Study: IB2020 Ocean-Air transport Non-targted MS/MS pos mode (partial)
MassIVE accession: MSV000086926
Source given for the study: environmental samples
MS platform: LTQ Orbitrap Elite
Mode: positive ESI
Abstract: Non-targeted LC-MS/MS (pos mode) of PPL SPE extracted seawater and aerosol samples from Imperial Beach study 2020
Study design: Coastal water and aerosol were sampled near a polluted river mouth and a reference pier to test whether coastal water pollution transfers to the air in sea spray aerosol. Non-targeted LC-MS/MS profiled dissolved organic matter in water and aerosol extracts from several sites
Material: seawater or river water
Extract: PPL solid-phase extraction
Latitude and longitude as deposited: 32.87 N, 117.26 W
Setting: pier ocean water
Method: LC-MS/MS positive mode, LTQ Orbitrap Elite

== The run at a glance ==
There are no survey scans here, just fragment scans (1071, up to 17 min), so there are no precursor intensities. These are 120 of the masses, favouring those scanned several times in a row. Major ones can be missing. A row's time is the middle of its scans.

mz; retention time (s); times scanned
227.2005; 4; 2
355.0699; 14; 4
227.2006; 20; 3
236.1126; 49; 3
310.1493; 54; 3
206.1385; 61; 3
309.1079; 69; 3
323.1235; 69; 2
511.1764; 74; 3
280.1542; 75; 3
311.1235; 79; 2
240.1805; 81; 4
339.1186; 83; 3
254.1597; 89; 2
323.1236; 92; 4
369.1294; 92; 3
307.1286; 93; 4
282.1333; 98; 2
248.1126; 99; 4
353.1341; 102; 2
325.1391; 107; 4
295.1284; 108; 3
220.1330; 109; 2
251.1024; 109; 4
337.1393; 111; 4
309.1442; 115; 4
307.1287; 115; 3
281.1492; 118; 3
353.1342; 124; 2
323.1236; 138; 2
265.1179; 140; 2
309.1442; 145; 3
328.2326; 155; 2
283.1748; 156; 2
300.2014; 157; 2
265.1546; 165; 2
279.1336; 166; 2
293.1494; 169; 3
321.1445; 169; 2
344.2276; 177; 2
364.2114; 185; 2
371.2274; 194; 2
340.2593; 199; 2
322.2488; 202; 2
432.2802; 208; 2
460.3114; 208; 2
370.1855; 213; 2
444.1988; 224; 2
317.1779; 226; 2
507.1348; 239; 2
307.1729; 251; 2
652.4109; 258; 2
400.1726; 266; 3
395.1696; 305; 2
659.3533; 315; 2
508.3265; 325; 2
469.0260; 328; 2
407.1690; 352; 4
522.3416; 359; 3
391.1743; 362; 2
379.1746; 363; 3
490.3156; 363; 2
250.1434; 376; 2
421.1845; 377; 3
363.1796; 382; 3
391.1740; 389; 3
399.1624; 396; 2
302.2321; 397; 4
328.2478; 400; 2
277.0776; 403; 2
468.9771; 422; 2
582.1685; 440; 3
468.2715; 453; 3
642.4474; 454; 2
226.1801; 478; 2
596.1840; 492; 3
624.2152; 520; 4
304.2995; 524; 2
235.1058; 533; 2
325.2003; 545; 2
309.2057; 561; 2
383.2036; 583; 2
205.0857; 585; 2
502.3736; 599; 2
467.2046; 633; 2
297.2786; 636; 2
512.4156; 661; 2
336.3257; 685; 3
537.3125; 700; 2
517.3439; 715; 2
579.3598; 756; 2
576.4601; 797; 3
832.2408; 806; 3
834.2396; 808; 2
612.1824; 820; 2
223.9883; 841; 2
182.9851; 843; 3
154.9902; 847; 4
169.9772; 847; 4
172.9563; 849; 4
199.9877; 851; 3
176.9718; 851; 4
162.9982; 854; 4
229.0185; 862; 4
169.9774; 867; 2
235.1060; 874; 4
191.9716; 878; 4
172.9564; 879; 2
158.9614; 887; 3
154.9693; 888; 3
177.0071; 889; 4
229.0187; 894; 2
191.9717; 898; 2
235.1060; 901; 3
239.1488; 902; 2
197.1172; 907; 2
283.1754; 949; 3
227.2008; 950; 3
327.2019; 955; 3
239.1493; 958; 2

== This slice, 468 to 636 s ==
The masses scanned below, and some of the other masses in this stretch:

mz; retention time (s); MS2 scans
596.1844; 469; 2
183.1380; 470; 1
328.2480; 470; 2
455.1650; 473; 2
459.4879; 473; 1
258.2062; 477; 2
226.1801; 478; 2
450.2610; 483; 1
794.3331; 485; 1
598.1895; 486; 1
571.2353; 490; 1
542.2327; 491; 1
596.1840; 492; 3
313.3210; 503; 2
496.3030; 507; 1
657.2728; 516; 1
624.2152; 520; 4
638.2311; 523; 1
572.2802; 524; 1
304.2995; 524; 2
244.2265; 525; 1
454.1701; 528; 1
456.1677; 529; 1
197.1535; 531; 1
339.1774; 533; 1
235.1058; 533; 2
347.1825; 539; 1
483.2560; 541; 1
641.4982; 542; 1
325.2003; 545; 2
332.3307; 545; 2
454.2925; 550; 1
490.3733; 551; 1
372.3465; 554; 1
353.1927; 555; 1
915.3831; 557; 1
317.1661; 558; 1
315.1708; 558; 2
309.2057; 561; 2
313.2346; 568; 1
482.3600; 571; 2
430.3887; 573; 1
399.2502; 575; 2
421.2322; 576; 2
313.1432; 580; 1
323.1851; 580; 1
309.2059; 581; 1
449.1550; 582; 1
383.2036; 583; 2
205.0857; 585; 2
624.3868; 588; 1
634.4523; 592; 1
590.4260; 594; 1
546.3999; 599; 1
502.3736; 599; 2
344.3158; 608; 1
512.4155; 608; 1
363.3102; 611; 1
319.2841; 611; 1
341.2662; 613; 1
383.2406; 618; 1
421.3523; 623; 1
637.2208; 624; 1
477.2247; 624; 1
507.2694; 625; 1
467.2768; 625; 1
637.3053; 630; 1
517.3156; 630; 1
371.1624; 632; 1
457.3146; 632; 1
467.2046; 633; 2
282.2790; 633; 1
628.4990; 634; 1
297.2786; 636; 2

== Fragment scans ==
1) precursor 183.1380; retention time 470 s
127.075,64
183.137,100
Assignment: Ion C11H19O2+, likely [M+H]+ of C11H18O2; structure open.
Annotated peaks:
- 127.075 = C7H11O2+ (C4H8 lost)
- 183.137 = precursor

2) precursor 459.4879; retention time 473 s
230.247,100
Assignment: Best ion formula, uncertain: C28H63N2O2+.
Annotated peaks:
- 230.247 = C14H32NO+

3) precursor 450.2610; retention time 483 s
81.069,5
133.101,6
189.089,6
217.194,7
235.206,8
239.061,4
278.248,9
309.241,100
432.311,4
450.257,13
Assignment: Lipid: LPE 16:2 (C21H40NO7P, [M+H]+).
Annotated peaks:
- 81.069 = C6H9+
- 133.101 = C10H13+
- 189.089 = C12H13O2+
- 217.194 = C16H25+
- 235.206 = C16H27O+
- 309.241 = C19H33O3+ (C2H8NO4P lost)
- 450.257 = precursor

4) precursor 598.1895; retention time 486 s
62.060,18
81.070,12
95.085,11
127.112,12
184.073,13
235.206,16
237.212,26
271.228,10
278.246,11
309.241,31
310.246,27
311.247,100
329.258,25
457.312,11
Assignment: Small ions: 95.085 C7H11+, 81.070 C6H9+, 62.060 C2H8NO+.

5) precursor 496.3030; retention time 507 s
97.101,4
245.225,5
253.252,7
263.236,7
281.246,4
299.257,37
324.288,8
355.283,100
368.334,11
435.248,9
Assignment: Ion formula C23H47NO8P+; adduct and structure open.
Annotated peaks:
- 97.101 = C7H13+
- 245.225 = C18H29+
- 253.252 = C17H33O+
- 263.236 = C18H31O+
- 281.246 = C18H33O2+
- 299.257 = C18H35O3+ (C5H12NO5P lost)
- 324.288 = C20H38NO2+ (C3H9O6P lost)
- 355.283 = C21H39O4+ (C2H8NO4P lost)
- 435.248 = C21H40O7P+ (C2H7NO lost)

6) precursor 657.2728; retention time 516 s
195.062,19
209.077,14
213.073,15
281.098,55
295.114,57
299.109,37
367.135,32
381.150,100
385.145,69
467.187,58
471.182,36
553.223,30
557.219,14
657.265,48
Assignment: Ion C29H46NaO15+, likely [M+Na]+ of C29H46O15; structure open.
Annotated peaks:
- 195.062 = C8H12NaO4+
- 209.077 = C9H14NaO4+
- 213.073 = C8H14NaO5+
- 281.098 = C12H18NaO6+
- 295.114 = C13H20NaO6+
- 299.109 = C12H20NaO7+
- 367.135 = C16H24NaO8+
- 381.150 = C17H26NaO8+
- 385.145 = C16H26NaO9+
- 467.187 = C21H32NaO10+ (C8H14O5 lost)
- 471.182 = C20H32NaO11+ (C9H14O4 lost)
- 553.223 = C25H38NaO12+ (C4H8O3 lost)
- 557.219 = C24H38NaO13+ (C5H8O2 lost)
- 657.265 = precursor
Ranked candidates for C29H46O15 [M+Na]+:
- COC(=O)CC(C)OC(=O)CC(C)OC(=O)CC(C)OC(=O)CC(C)OC(=O)CC(C)OC(=O)CC(C)OC(=O)CC(C)O (in silico) (0.18)
- not listed (0.82)

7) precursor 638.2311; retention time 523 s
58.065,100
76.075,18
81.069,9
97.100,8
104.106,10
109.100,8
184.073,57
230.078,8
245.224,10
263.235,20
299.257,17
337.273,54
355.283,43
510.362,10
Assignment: Small ions: 104.106 C5H14NO+, 97.100 C7H13+, 81.069 C6H9+, 76.075 C3H10NO+, 58.065 C3H8N+.

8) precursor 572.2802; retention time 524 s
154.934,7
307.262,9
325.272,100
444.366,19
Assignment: Best ion formula, uncertain: C29H47ClNO6S+.
Annotated peaks:
- 307.262 = C20H35O2+
- 325.272 = C20H37O3+

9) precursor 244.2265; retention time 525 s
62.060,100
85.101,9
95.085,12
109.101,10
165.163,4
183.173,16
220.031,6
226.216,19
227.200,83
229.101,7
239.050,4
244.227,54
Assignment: [M+H]+ of N-lauroylethanolamine (C14H29NO2); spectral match. CCCCCCCCCCCC(=O)NCCO The spectrum does not place double bonds or branches.
Annotated peaks:
- 62.060 = C2H8NO+ (C12H22O lost)
- 85.101 = C6H13+ (C8H17NO2 lost)
- 95.085 = C7H11+
- 109.101 = C8H13+
- 183.173 = C12H23O+ (C2H7NO lost)
- 226.216 = C14H28NO+ (H2O lost)
- 227.200 = C14H27O2+ (NH3 lost)
- 244.227 = precursor

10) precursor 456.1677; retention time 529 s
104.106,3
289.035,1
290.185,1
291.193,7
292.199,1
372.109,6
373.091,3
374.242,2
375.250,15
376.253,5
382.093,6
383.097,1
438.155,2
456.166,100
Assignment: Neutral losses: H2O to 438.155. Small ions: 104.106 C5H14NO+. Often a marker: 104.106 (choline); isomers are possible.

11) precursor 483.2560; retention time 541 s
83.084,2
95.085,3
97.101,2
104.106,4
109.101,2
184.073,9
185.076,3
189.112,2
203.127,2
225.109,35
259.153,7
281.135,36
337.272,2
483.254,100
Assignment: Ion C23H40NaO9+, likely [M+Na]+ of C23H40O9; structure open.
Annotated peaks:
- 83.084 = C6H11+
- 95.085 = C7H11+
- 97.101 = C7H13+
- 109.101 = C8H13+
- 189.112 = C9H17O4+
- 203.127 = C10H19O4+
- 225.109 = C10H18NaO4+
- 259.153 = C13H23O5+
- 281.135 = C13H22NaO5+
- 337.272 = C21H37O3+ (C2H3NaO6 lost)
- 483.254 = precursor

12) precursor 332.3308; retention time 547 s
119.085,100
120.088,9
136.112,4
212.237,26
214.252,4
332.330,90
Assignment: Ion formula C23H42N+; adduct and structure open. Likely class: Benzene and substituted derivatives.
Annotated peaks:
- 119.085 = C9H11+
- 136.112 = C9H14N+ (C14H28 lost)
- 212.237 = C14H30N+ (C9H12 lost)
- 214.252 = C14H32N+ (C9H10 lost)
- 332.330 = precursor

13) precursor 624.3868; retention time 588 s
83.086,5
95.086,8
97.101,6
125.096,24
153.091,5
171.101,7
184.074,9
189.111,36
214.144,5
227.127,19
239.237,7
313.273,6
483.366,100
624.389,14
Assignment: Ion formula C30H59NO10P+; adduct and structure open.
Annotated peaks:
- 83.086 = C6H11+
- 95.086 = C7H11+
- 97.101 = C7H13+
- 125.096 = C8H13O+
- 153.091 = C9H13O2+
- 171.101 = C9H15O3+
- 189.111 = C9H17O4+
- 227.127 = C12H19O4+
- 239.237 = C16H31O+
- 313.273 = C19H37O3+
- 483.366 = C28H51O6+ (C2H8NO4P lost)
- 624.389 = precursor

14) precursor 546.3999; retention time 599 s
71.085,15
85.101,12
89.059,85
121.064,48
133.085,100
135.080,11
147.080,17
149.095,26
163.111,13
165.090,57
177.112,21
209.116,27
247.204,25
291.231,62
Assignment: Tentatively CCCCCCCCCc1ccc(OCCOCCOCCOCCOCCOCCOCCO)cc1 or a related isomer (C29H52O8, [M+NH4]+). Likely class: Benzene and substituted derivatives.
Annotated peaks:
- 71.085 = C5H11+
- 85.101 = C6H13+
- 121.064 = C8H9O+
- 135.080 = C9H11O+
- 147.080 = C10H11O+
- 149.095 = C10H13O+
- 163.111 = C11H15O+
- 165.090 = C10H13O2+
- 209.116 = C12H17O3+
- 247.204 = C17H27O+
- 291.231 = C19H31O2+
Ranked candidates for C29H52O8 [M+NH4]+:
- CCCCCCCCCc1ccc(OCCOCCOCCOCCOCCOCCOCCO)cc1 (0.22)
- CCCCCCC(C)(C)c1ccc(OCCOCCOCCOCCOCCOCCOCCO)cc1 (0.18)
- not listed (0.60)

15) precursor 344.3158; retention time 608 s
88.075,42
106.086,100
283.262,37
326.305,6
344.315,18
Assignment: [M+H]+ of C20H41NO3; probably N,N-bis(2-hydroxyethyl)hexadecanamide, CCCCCCCCCCCCCCCC(=O)N(CCO)CCO or a near isomer. Likely class: Fatty Acyls.
Annotated peaks:
- 88.075 = C4H10NO+
- 106.086 = C4H12NO2+
- 283.262 = C18H35O2+ (C2H7NO lost)
- 326.305 = C20H40NO2+ (H2O lost)
- 344.315 = precursor

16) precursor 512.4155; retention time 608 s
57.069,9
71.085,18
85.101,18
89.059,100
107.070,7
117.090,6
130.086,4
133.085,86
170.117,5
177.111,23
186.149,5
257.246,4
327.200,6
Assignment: Tentatively Dodecylheptaglycol, CCCCCCCCCCCCOCCOCCOCCOCCOCCOCCOCCO or a related isomer (C26H54O8, [M+NH4]+).
Annotated peaks:
- 57.069 = C4H9+
- 71.085 = C5H11+
- 85.101 = C6H13+
- 89.059 = C4H9O2+
- 107.070 = C4H11O3+
- 117.090 = C6H13O2+
- 133.085 = C6H13O3+
- 170.117 = C9H16NO2+
- 177.111 = C8H17O4+
- 186.149 = C10H20NO2+
- 257.246 = C16H33O2+
- 327.200 = C14H31O8+ (C12H27N lost)

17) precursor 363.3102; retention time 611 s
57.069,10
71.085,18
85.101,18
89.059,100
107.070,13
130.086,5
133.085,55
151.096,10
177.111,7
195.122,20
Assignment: Tentatively 3,6,9,12-Tetraoxatetracosan-1-ol, CCCCCCCCCCCCOCCOCCOCCOCCO or a related isomer (C20H42O5, [M+H]+). Likely class: Organooxygen compounds.
Annotated peaks:
- 57.069 = C4H9+
- 71.085 = C5H11+
- 85.101 = C6H13+
- 107.070 = C4H11O3+
- 151.096 = C6H15O4+
- 195.122 = C8H19O5+ (C12H24 lost)

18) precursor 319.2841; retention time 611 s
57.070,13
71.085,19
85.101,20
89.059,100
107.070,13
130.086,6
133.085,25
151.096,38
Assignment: C18H38O4, seen as [M+H]+. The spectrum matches Triethylene Glycol Monododecyl Ether, CCCCCCCCCCCCOCCOCCOCCO (MSI level 2). Branching and double-bond position are not determined by this spectrum.
Annotated peaks:
- 57.070 = C4H9+
- 71.085 = C5H11+
- 85.101 = C6H13+
- 107.070 = C4H11O3+
- 151.096 = C6H15O4+ (C12H24 lost)

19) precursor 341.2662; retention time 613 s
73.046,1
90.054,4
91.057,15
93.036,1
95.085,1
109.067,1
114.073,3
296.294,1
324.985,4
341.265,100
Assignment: Elutes with scan 18, and together they fit one molecule, C18H38O4, as [M+H]+ there and [M+Na]+ here. That would make the ion C18H38NaO4+.

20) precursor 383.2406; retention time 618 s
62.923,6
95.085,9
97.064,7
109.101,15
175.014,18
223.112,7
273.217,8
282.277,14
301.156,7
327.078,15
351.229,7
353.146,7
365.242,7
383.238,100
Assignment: Small ions: 109.101 C8H13+, 97.064 C6H9O+.

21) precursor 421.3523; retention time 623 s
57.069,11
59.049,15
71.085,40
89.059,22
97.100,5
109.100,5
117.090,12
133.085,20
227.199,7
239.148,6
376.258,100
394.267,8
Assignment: Best ion formula, uncertain: C23H49O6+.
Annotated peaks:
- 57.069 = C4H9+
- 59.049 = C3H7O+
- 71.085 = C5H11+
- 97.100 = C7H13+
- 109.100 = C8H13+
- 117.090 = C6H13O2+
- 227.199 = C14H27O2+
- 239.148 = C10H23O6+ (C13H26 lost)
Ranked candidates for C23H48O6 [M+H]+:
- 2-[2-[2-[2-(2-tridecoxyethoxy)ethoxy]ethoxy]ethoxy]ethanol, CCCCCCCCCCCCCOCCOCCOCCOCCOCCO (0.38)
- not listed (0.62)

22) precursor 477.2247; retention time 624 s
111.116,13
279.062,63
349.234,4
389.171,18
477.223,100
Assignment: Tentatively CC(C)C(=O)OCC(C)(C)C(OC(=O)c1ccccc1C(=O)OCc1ccccc1)C(C)C or a related isomer (C27H34O6, [M+Na]+).
Annotated peaks:
- 111.116 = C8H15+
- 279.062 = C15H12NaO4+ (C12H22O2 lost)
- 389.171 = C23H26NaO4+ (C4H8O2 lost)
- 477.223 = precursor

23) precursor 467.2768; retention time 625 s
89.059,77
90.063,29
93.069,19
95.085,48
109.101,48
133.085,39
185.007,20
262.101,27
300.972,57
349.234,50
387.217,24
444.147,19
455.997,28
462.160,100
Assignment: Best ion formula, uncertain: C22H44O8P+. The call may need more than this one scan.

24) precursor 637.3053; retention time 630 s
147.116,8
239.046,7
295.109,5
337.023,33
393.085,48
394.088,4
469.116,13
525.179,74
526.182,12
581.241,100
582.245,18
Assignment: Best ion formula, uncertain: C33H51O8P2+.
Annotated peaks:
- 147.116 = C11H15+
- 239.046 = C11H12O4P+
- 337.023 = C11H15O8P2+
- 393.085 = C15H23O8P2+
- 469.116 = C21H27O8P2+ (C12H24 lost)
- 525.179 = C25H35O8P2+ (C8H16 lost)
- 581.241 = C29H43O8P2+ (C4H8 lost)
Ranked candidates for C33H50O8P2 [M+H]+:
- CC(C)(C)c1ccc(OP2(=O)OCC3(CO2)COP(=O)(Oc2ccc(C(C)(C)C)cc2C(C)(C)C)OC3)c(C(C)(C)C)c1 (0.47)
- not listed (0.53)

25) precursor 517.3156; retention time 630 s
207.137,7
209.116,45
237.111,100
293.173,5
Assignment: Ion C30H45O7+, likely [M+H]+ of C30H44O7; structure open.
Annotated peaks:
- 207.137 = C13H19O2+
- 209.116 = C12H17O3+
- 237.111 = C13H17O4+
- 293.173 = C17H25O4+

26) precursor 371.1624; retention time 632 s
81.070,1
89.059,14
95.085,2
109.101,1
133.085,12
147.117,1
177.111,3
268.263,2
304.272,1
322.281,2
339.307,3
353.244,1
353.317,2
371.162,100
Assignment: Small ions: 147.117 C11H15+, 133.085 C6H13O3+, 109.101 C8H13+, 95.085 C7H11+, 89.059 C4H9O2+, 81.070 C6H9+. Often a marker: 133.085 (polyethylene glycol unit), 89.059 (polyethylene glycol unit); isomers are possible.

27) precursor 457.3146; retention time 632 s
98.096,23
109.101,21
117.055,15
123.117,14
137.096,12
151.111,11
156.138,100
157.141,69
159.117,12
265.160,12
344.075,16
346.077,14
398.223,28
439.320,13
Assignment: Small ions: 156.138 C9H18NO+, 151.111 C10H15O+, 109.101 C8H13+.

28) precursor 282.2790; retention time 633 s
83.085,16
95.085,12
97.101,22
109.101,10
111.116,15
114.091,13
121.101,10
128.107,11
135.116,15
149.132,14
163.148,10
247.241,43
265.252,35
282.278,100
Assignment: Tentatively the lipid FA 18:1 amide (C18H35NO, [M+H]+).
Annotated peaks:
- 83.085 = C6H11+ (C12H25NO lost)
- 95.085 = C7H11+ (C11H25NO lost)
- 97.101 = C7H13+ (C11H23NO lost)
- 109.101 = C8H13+ (C10H23NO lost)
- 111.116 = C8H15+ (C10H21NO lost)
- 114.091 = C6H12NO+ (C12H24 lost)
- 121.101 = C9H13+
- 128.107 = C7H14NO+ (C11H22 lost)
- 135.116 = C10H15+
- 149.132 = C11H17+
- 247.241 = C18H31+ (H2O + NH3 lost)
- 265.252 = C18H33O+ (NH3 lost)
- 282.278 = precursor

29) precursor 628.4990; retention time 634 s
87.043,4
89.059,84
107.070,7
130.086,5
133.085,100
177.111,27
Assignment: Tentatively CCCCCCCCCCCCCCOCCOCCOCCOCCOCCOCCOCCOCCOCCO or a related isomer (C32H66O10, [M+NH4]+).
Annotated peaks:
- 87.043 = C4H7O2+
- 89.059 = C4H9O2+
- 107.070 = C4H11O3+
- 133.085 = C6H13O3+
- 177.111 = C8H17O4+

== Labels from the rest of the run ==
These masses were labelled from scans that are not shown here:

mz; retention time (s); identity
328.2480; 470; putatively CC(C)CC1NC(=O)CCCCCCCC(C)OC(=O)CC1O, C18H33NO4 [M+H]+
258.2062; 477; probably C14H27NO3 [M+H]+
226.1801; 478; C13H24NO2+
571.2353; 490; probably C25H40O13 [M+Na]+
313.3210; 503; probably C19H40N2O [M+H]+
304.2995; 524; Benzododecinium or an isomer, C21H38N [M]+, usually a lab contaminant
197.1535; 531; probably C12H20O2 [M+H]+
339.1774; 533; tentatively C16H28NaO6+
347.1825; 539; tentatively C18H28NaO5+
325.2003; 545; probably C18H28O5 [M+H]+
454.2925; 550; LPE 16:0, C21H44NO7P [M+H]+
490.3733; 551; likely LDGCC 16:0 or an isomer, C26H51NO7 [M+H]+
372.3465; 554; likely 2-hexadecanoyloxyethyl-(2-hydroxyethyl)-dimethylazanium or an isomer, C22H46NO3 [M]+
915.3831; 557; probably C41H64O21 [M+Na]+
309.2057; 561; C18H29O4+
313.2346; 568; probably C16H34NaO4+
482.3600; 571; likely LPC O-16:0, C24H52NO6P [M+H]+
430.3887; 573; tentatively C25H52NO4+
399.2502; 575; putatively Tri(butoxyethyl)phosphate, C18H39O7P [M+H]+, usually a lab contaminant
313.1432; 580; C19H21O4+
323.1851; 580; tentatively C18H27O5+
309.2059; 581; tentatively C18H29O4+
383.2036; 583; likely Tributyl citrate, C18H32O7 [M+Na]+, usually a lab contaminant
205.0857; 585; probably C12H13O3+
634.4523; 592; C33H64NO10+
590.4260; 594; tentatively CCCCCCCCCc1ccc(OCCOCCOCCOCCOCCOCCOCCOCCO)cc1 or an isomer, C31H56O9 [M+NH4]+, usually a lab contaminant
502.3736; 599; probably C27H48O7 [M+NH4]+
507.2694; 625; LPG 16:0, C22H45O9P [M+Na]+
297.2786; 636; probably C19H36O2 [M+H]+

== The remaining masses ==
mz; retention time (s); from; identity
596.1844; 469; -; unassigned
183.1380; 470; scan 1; probably C11H18O2 [M+H]+
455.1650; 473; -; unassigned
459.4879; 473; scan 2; tentatively C28H63N2O2+
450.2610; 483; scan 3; LPE 16:2, C21H40NO7P [M+H]+
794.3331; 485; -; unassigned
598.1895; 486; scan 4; unassigned
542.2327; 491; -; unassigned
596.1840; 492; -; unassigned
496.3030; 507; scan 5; C23H47NO8P+
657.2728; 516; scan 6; probably C29H46O15 [M+Na]+
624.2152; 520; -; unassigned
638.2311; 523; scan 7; unassigned
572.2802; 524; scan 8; tentatively C29H47ClNO6S+
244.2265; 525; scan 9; putatively N-lauroylethanolamine or an isomer, C14H29NO2 [M+H]+
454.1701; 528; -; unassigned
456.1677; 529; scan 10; unassigned
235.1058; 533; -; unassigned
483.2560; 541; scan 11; probably C23H40O9 [M+Na]+
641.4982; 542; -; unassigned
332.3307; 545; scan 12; C23H42N+
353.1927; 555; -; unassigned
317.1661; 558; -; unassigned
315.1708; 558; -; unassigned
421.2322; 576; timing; probably [M+Na]+ of the molecule that gives 399.2502 (putatively Tri(butoxyethyl)phosphate), usually a lab contaminant
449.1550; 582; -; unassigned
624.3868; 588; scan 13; C30H59NO10P+
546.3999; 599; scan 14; tentatively CCCCCCCCCc1ccc(OCCOCCOCCOCCOCCOCCOCCO)cc1 or an isomer, C29H52O8 [M+NH4]+, usually a lab contaminant
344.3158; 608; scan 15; likely N,N-bis(2-hydroxyethyl)hexadecanamide or an isomer, C20H41NO3 [M+H]+, usually a lab contaminant
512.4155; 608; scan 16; tentatively Dodecylheptaglycol or an isomer, C26H54O8 [M+NH4]+, usually a lab contaminant
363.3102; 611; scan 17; tentatively 3,6,9,12-Tetraoxatetracosan-1-ol or an isomer, C20H42O5 [M+H]+, usually a lab contaminant
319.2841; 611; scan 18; putatively Triethylene Glycol Monododecyl Ether or an isomer, C18H38O4 [M+H]+, usually a lab contaminant
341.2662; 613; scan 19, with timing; probably [M+Na]+ of the molecule that gives 319.2841 (putatively Triethylene Glycol Monododecyl Ether or an isomer), usually a lab contaminant
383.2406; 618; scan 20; unassigned
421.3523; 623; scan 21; tentatively C23H49O6+
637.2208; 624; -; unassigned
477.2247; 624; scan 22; tentatively CC(C)C(=O)OCC(C)(C)C(OC(=O)c1ccccc1C(=O)OCc1ccccc1)C(C)C or an isomer, C27H34O6 [M+Na]+, usually a lab contaminant
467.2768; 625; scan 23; tentatively C22H44O8P+
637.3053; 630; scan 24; tentatively C33H51O8P2+
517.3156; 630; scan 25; probably C30H44O7 [M+H]+
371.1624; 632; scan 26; unassigned
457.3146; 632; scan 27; unassigned
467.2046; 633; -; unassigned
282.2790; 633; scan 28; tentatively FA 18:1 amide, C18H35NO [M+H]+, usually a lab contaminant
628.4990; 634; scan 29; tentatively CCCCCCCCCCCCCCOCCOCCOCCOCCOCCOCCOCCOCCOCCO or an isomer, C32H66O10 [M+NH4]+, usually a lab contaminant

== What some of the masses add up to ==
- At 575 s, 2 masses probably come from one molecule, putatively Tri(butoxyethyl)phosphate (C18H39O7P), usually a lab contaminant: 399.2502 [M+H]+ and 421.2322 [M+Na]+.
- At 611 s, 2 masses probably come from one molecule, putatively Triethylene Glycol Monododecyl Ether or an isomer (C18H38O4), usually a lab contaminant: 319.2841 [M+H]+ and 341.2662 [M+Na]+.